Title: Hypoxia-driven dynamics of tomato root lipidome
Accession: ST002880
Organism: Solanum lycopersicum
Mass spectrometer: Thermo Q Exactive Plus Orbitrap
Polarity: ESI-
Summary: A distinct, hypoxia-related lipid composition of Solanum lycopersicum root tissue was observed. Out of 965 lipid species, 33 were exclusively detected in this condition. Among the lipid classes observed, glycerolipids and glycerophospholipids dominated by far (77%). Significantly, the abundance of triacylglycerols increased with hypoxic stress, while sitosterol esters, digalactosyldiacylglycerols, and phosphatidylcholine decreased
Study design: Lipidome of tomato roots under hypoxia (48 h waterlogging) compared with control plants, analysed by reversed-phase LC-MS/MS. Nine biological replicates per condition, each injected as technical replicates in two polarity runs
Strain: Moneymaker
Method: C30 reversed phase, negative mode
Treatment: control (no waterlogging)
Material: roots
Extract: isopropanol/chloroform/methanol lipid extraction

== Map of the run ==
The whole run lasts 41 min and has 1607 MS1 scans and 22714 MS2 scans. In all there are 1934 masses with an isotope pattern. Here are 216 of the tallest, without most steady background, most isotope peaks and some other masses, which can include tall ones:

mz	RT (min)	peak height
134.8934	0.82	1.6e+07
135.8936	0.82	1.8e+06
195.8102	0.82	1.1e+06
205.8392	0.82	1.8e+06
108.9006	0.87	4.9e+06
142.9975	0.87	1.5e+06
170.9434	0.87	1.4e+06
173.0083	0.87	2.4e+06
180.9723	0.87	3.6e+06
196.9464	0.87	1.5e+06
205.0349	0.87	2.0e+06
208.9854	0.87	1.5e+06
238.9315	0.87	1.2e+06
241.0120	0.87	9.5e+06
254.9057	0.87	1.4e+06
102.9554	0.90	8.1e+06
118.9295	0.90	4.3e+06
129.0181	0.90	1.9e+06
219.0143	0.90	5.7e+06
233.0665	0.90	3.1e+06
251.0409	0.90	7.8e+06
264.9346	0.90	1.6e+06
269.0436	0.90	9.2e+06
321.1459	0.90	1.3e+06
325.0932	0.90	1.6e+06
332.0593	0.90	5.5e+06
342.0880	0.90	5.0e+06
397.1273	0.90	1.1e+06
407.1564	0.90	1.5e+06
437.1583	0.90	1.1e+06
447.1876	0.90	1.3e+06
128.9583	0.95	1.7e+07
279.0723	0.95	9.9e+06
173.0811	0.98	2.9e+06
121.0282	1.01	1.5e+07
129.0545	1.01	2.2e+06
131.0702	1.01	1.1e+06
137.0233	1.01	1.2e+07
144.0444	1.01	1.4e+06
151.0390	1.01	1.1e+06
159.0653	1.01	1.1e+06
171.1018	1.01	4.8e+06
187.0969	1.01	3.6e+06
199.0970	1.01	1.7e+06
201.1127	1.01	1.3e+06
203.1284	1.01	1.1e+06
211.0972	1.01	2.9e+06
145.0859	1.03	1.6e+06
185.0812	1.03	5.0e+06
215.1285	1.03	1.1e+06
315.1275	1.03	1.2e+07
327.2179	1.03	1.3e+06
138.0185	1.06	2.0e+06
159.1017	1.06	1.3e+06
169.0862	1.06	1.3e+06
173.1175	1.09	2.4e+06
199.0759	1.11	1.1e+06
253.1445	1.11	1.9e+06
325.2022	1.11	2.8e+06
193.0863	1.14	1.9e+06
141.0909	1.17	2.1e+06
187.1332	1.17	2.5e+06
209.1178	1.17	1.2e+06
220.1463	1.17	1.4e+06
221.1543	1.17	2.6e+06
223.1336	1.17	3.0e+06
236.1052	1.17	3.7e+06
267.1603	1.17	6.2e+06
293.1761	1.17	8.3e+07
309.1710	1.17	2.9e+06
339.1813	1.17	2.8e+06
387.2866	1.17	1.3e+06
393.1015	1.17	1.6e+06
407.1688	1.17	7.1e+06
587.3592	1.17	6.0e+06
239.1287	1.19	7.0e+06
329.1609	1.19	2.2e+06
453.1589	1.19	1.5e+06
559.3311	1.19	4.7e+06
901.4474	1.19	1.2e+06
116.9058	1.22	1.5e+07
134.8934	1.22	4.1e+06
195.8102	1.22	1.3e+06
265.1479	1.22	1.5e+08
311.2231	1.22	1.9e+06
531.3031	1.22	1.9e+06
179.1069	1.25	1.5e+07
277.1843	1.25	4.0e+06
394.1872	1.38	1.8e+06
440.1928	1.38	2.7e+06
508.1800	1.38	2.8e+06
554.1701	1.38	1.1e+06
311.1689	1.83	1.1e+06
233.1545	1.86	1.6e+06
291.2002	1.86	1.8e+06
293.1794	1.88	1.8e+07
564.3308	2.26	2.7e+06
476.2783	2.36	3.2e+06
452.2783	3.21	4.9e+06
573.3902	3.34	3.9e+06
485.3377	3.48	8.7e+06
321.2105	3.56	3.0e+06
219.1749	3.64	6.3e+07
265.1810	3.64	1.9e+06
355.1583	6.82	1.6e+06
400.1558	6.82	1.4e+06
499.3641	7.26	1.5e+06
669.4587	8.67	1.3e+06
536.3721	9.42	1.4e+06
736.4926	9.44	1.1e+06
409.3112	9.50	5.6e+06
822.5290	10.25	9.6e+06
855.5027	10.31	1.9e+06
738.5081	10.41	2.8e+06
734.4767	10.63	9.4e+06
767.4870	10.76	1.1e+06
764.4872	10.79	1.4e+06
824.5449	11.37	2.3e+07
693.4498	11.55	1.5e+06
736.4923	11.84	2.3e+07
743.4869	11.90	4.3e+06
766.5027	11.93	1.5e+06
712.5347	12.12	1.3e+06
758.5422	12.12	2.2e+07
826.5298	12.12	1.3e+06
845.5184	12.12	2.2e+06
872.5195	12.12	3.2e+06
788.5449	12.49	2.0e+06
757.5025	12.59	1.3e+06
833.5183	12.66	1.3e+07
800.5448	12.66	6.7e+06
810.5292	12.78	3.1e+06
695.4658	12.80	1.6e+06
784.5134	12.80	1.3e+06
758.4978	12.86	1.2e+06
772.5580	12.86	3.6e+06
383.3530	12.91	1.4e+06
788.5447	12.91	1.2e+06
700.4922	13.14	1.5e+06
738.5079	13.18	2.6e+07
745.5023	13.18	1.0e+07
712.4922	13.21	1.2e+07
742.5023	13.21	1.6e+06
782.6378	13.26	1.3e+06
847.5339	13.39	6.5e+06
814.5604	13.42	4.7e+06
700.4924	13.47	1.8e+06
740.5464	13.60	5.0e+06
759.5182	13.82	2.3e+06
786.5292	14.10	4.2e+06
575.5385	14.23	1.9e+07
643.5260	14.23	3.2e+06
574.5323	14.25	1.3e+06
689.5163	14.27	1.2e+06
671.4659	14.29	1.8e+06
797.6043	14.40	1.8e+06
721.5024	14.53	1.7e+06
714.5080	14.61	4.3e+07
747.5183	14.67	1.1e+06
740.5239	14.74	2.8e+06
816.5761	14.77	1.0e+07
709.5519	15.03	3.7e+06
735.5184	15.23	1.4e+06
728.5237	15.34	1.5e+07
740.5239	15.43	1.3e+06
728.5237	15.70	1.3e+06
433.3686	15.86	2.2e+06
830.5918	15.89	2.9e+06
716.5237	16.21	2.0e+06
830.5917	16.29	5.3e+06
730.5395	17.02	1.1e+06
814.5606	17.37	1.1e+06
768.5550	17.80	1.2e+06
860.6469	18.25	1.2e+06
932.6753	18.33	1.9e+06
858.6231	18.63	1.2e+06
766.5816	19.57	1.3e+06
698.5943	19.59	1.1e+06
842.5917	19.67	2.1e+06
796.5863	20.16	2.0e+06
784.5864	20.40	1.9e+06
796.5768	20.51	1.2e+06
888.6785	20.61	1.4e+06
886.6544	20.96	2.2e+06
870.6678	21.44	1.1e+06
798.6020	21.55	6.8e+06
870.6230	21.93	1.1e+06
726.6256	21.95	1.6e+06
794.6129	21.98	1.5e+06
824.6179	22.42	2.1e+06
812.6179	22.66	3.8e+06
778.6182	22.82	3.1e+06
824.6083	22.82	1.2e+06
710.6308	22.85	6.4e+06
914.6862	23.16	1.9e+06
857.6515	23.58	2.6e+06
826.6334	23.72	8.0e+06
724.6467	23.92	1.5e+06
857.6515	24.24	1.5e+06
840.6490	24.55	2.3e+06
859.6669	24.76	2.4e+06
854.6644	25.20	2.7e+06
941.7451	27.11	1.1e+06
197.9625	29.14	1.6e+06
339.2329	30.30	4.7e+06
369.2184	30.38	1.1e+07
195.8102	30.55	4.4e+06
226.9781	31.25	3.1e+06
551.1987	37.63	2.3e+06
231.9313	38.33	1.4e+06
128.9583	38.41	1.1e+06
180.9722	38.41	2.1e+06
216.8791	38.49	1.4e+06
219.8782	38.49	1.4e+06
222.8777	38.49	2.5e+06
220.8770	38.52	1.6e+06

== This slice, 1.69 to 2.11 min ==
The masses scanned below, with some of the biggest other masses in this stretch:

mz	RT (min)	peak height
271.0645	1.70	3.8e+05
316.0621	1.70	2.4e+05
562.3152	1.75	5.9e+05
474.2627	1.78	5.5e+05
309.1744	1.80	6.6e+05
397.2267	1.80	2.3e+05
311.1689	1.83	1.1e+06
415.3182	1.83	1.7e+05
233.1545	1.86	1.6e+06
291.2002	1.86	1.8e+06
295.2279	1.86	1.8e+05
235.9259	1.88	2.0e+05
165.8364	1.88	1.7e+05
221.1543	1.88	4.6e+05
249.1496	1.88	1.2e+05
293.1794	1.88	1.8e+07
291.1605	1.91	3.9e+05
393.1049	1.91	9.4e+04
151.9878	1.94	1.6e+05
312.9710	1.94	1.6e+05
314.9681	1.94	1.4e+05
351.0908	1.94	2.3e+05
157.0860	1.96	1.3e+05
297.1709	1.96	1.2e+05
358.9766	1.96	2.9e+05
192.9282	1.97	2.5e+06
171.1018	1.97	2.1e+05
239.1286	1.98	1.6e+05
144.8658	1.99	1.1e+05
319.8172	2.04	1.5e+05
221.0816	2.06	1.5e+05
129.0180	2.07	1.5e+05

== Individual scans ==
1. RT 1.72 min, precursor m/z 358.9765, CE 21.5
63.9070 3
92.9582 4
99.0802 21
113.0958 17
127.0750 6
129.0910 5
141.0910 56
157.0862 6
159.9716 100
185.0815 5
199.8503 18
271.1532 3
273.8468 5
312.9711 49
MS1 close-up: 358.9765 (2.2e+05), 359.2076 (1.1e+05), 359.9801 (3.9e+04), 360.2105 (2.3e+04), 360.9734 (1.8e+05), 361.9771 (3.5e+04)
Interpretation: Ion formula C14H10Cl3N2O3-; adduct and structure open. Confidence 0.98.
Peak formulas, by exact mass:
- 312.9711 C13H8Cl3N2O- loss of CH2O2
- 159.9716 C6H4Cl2N-

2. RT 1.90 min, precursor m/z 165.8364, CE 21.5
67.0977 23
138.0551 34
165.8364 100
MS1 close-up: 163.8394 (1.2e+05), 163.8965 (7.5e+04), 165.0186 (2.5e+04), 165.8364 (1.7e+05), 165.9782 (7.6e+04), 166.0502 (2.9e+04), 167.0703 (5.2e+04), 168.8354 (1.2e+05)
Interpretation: Reads as inorganic or metal-containing ion. A better scan would help confirm this. Confidence 0.78.

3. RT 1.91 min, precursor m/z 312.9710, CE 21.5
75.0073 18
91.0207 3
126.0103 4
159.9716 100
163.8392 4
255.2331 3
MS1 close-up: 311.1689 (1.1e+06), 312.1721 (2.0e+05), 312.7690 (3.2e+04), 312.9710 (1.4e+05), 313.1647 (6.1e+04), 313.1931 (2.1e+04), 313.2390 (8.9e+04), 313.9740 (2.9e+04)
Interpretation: Tentatively Triclocarban, O=C(Nc1ccc(Cl)cc1)Nc1ccc(Cl)c(Cl)c1 (C13H9Cl3N2O, [M-H]-). This ion alone may not settle the call. Confidence 0.60. The spectrum may be mixed.
Peak formulas, by exact mass:
- 159.9716 C6H4Cl2N-

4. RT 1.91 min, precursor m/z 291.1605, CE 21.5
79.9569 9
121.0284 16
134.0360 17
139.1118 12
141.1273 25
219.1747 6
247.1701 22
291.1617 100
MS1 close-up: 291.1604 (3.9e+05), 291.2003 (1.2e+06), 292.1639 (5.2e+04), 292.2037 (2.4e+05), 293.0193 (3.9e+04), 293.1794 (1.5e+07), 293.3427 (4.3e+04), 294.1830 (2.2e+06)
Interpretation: Ion formula probably C17H23O4-. A better scan would help confirm this. The spectrum may be mixed.

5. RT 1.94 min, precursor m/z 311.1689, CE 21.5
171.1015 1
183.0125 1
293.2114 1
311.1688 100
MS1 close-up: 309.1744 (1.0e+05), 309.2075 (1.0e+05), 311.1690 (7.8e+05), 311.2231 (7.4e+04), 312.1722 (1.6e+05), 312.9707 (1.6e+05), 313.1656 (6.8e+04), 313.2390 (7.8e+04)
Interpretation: Ion formula probably C17H27O3S-. A better scan would help confirm this.

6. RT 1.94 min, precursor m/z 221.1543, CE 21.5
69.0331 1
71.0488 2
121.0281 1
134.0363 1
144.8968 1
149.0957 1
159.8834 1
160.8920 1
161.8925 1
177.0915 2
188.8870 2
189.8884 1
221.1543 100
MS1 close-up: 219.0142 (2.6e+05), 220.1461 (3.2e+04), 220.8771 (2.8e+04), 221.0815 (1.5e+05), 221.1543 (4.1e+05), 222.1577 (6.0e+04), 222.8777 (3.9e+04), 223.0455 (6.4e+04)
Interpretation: Reads as inorganic or metal-containing ion. A better scan would help confirm this. Confidence 0.78.

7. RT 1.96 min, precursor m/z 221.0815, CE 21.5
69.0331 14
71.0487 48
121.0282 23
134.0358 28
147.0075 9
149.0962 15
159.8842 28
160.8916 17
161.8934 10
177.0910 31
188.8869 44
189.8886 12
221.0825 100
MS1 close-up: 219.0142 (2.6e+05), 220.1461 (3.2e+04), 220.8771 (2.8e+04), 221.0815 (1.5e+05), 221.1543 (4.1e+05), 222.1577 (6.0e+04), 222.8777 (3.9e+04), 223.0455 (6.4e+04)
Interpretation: Tentatively Monobutyl phthalate, CCCCOC(=O)c1ccccc1C(=O)O (C12H14O4, [M-H]-). The spectrum may be mixed.

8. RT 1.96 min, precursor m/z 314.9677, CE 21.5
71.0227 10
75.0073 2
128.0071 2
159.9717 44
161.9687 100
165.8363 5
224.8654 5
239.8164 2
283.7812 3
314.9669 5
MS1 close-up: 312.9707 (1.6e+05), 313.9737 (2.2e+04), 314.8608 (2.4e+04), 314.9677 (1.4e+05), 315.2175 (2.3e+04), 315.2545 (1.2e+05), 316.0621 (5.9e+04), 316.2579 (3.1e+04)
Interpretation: Reads as inorganic or metal-containing ion. Confidence 0.80. The spectrum may be mixed.

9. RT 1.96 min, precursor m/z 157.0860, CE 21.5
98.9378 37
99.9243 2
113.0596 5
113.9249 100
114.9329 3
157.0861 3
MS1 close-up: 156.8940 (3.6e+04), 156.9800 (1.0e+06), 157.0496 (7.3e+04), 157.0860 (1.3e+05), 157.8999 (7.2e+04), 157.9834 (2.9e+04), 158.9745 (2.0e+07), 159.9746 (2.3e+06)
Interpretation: Reads as inorganic or metal-containing ion. Confidence 0.80. The spectrum may be mixed.

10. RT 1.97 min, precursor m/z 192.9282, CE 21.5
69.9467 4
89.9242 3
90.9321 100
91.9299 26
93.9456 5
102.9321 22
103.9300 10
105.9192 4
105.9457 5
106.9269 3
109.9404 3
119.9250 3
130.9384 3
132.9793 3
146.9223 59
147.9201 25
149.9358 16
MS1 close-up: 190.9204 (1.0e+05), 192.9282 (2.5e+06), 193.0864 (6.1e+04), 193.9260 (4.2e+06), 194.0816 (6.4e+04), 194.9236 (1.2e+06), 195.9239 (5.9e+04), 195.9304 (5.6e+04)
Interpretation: Reads as inorganic or metal-containing ion. Confidence 0.80.

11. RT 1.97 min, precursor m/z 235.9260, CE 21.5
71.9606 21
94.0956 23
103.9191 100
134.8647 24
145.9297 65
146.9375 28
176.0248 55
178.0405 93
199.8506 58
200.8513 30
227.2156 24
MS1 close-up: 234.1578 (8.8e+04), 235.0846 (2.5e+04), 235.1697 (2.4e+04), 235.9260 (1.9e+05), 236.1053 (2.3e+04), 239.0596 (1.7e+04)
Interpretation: Reads as inorganic or metal-containing ion. Confidence 0.80.

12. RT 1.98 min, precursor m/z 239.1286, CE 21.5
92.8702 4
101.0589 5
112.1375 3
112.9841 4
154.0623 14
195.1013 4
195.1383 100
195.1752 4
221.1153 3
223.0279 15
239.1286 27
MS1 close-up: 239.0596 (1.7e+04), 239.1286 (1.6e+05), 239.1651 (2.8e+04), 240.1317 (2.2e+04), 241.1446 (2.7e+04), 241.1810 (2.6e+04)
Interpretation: Ion formula probably C13H19O4-. A better scan would help confirm this. Confidence 0.69.
Peak formulas, by exact mass:
- 239.1286 precursor
- 195.1383 C12H19O2- loss of CO2

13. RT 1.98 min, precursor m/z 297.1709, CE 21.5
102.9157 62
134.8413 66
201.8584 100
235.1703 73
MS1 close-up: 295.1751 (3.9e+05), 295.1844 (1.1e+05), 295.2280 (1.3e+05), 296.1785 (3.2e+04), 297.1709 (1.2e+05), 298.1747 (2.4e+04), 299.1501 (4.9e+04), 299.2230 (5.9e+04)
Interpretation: Ion formula probably C16H25O5-. A better scan would help confirm this.

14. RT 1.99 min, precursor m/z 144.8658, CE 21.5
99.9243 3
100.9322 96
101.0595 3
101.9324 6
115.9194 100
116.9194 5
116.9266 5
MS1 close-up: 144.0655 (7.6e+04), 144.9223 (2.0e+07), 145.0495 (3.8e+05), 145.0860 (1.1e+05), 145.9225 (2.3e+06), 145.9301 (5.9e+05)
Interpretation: Reads as inorganic or metal-containing ion. Confidence 0.80. The spectrum may be mixed.

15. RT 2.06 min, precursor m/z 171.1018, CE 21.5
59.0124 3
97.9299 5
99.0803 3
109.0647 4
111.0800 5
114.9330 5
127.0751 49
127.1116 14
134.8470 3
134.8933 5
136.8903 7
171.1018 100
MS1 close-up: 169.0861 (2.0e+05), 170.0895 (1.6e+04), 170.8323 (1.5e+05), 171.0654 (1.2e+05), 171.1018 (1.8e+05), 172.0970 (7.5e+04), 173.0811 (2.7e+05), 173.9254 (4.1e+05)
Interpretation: No annotation. The spectrum may be mixed.

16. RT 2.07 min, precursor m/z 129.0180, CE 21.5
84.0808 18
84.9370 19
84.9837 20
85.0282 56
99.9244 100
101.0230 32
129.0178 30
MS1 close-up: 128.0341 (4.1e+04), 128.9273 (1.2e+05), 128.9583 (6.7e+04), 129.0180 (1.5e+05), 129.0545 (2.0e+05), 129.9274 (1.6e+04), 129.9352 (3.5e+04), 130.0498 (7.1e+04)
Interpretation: Reads as inorganic or metal-containing ion. Confidence 0.80. The spectrum may be mixed.

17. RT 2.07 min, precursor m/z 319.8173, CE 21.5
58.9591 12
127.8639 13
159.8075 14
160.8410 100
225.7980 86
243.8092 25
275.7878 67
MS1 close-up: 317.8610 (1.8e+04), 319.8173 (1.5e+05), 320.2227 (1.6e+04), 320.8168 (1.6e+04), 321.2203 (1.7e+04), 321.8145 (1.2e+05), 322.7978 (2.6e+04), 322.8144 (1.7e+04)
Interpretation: Reads as inorganic or metal-containing ion. Confidence 0.80.

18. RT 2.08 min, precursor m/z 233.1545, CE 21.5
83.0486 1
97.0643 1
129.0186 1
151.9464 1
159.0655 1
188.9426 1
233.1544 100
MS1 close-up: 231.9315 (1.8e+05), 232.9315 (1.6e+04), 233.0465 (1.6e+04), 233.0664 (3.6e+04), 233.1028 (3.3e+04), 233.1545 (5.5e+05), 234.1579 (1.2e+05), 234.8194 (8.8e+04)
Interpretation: Ion formula probably C15H21O2-. Possibly formed in the source.

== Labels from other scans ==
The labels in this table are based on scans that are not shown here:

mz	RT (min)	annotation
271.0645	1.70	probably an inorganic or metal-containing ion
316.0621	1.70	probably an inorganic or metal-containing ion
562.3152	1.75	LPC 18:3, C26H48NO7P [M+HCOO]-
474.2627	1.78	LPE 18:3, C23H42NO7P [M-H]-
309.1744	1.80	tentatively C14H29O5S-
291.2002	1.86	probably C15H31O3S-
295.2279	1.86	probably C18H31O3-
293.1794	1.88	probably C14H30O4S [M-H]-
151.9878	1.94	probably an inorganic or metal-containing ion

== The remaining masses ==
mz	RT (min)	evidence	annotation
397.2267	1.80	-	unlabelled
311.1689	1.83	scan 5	tentatively C17H27O3S-
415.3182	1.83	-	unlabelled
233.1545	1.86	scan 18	tentatively C15H21O2-
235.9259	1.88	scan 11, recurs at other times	probably an inorganic or metal-containing ion (perhaps background, or a peak's tail)
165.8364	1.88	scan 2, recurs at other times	probably an inorganic or metal-containing ion (perhaps background, or a peak's tail)
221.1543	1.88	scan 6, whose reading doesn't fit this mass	unlabelled
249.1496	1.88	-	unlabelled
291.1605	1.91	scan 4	tentatively C17H23O4- (the spectrum may be mixed)
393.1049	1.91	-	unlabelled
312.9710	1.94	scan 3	tentatively Triclocarban, C13H9Cl3N2O [M-H]- (the spectrum may be mixed), usually a lab contaminant
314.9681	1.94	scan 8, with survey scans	probably an isotope peak of 312.9710
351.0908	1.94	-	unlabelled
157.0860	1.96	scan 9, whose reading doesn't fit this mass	unlabelled
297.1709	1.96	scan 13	tentatively C16H25O5-
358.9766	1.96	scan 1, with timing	probably [M+HCOO]- of the molecule that gives 312.9710 (tentatively Triclocarban), usually a lab contaminant
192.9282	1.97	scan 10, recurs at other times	probably an inorganic or metal-containing ion (perhaps background, or a peak's tail)
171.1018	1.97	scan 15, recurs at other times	unlabelled (perhaps background, or a peak's tail)
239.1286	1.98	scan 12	tentatively C13H19O4-
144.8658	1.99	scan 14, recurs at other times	probably an inorganic or metal-containing ion (perhaps background, or a peak's tail)
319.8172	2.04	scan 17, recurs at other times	probably an inorganic or metal-containing ion (perhaps background, or a peak's tail)
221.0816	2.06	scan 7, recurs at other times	tentatively Monobutyl phthalate, C12H14O4 [M-H]- (the spectrum may be mixed), usually a lab contaminant (perhaps background, or a peak's tail)
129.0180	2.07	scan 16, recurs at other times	probably an inorganic or metal-containing ion (perhaps background, or a peak's tail)

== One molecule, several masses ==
- At 1.94 min, 2 masses probably come from one molecule, tentatively Triclocarban (C13H9Cl3N2O), usually a lab contaminant: 312.9710 [M-H]- and 358.9766 [M+HCOO]-.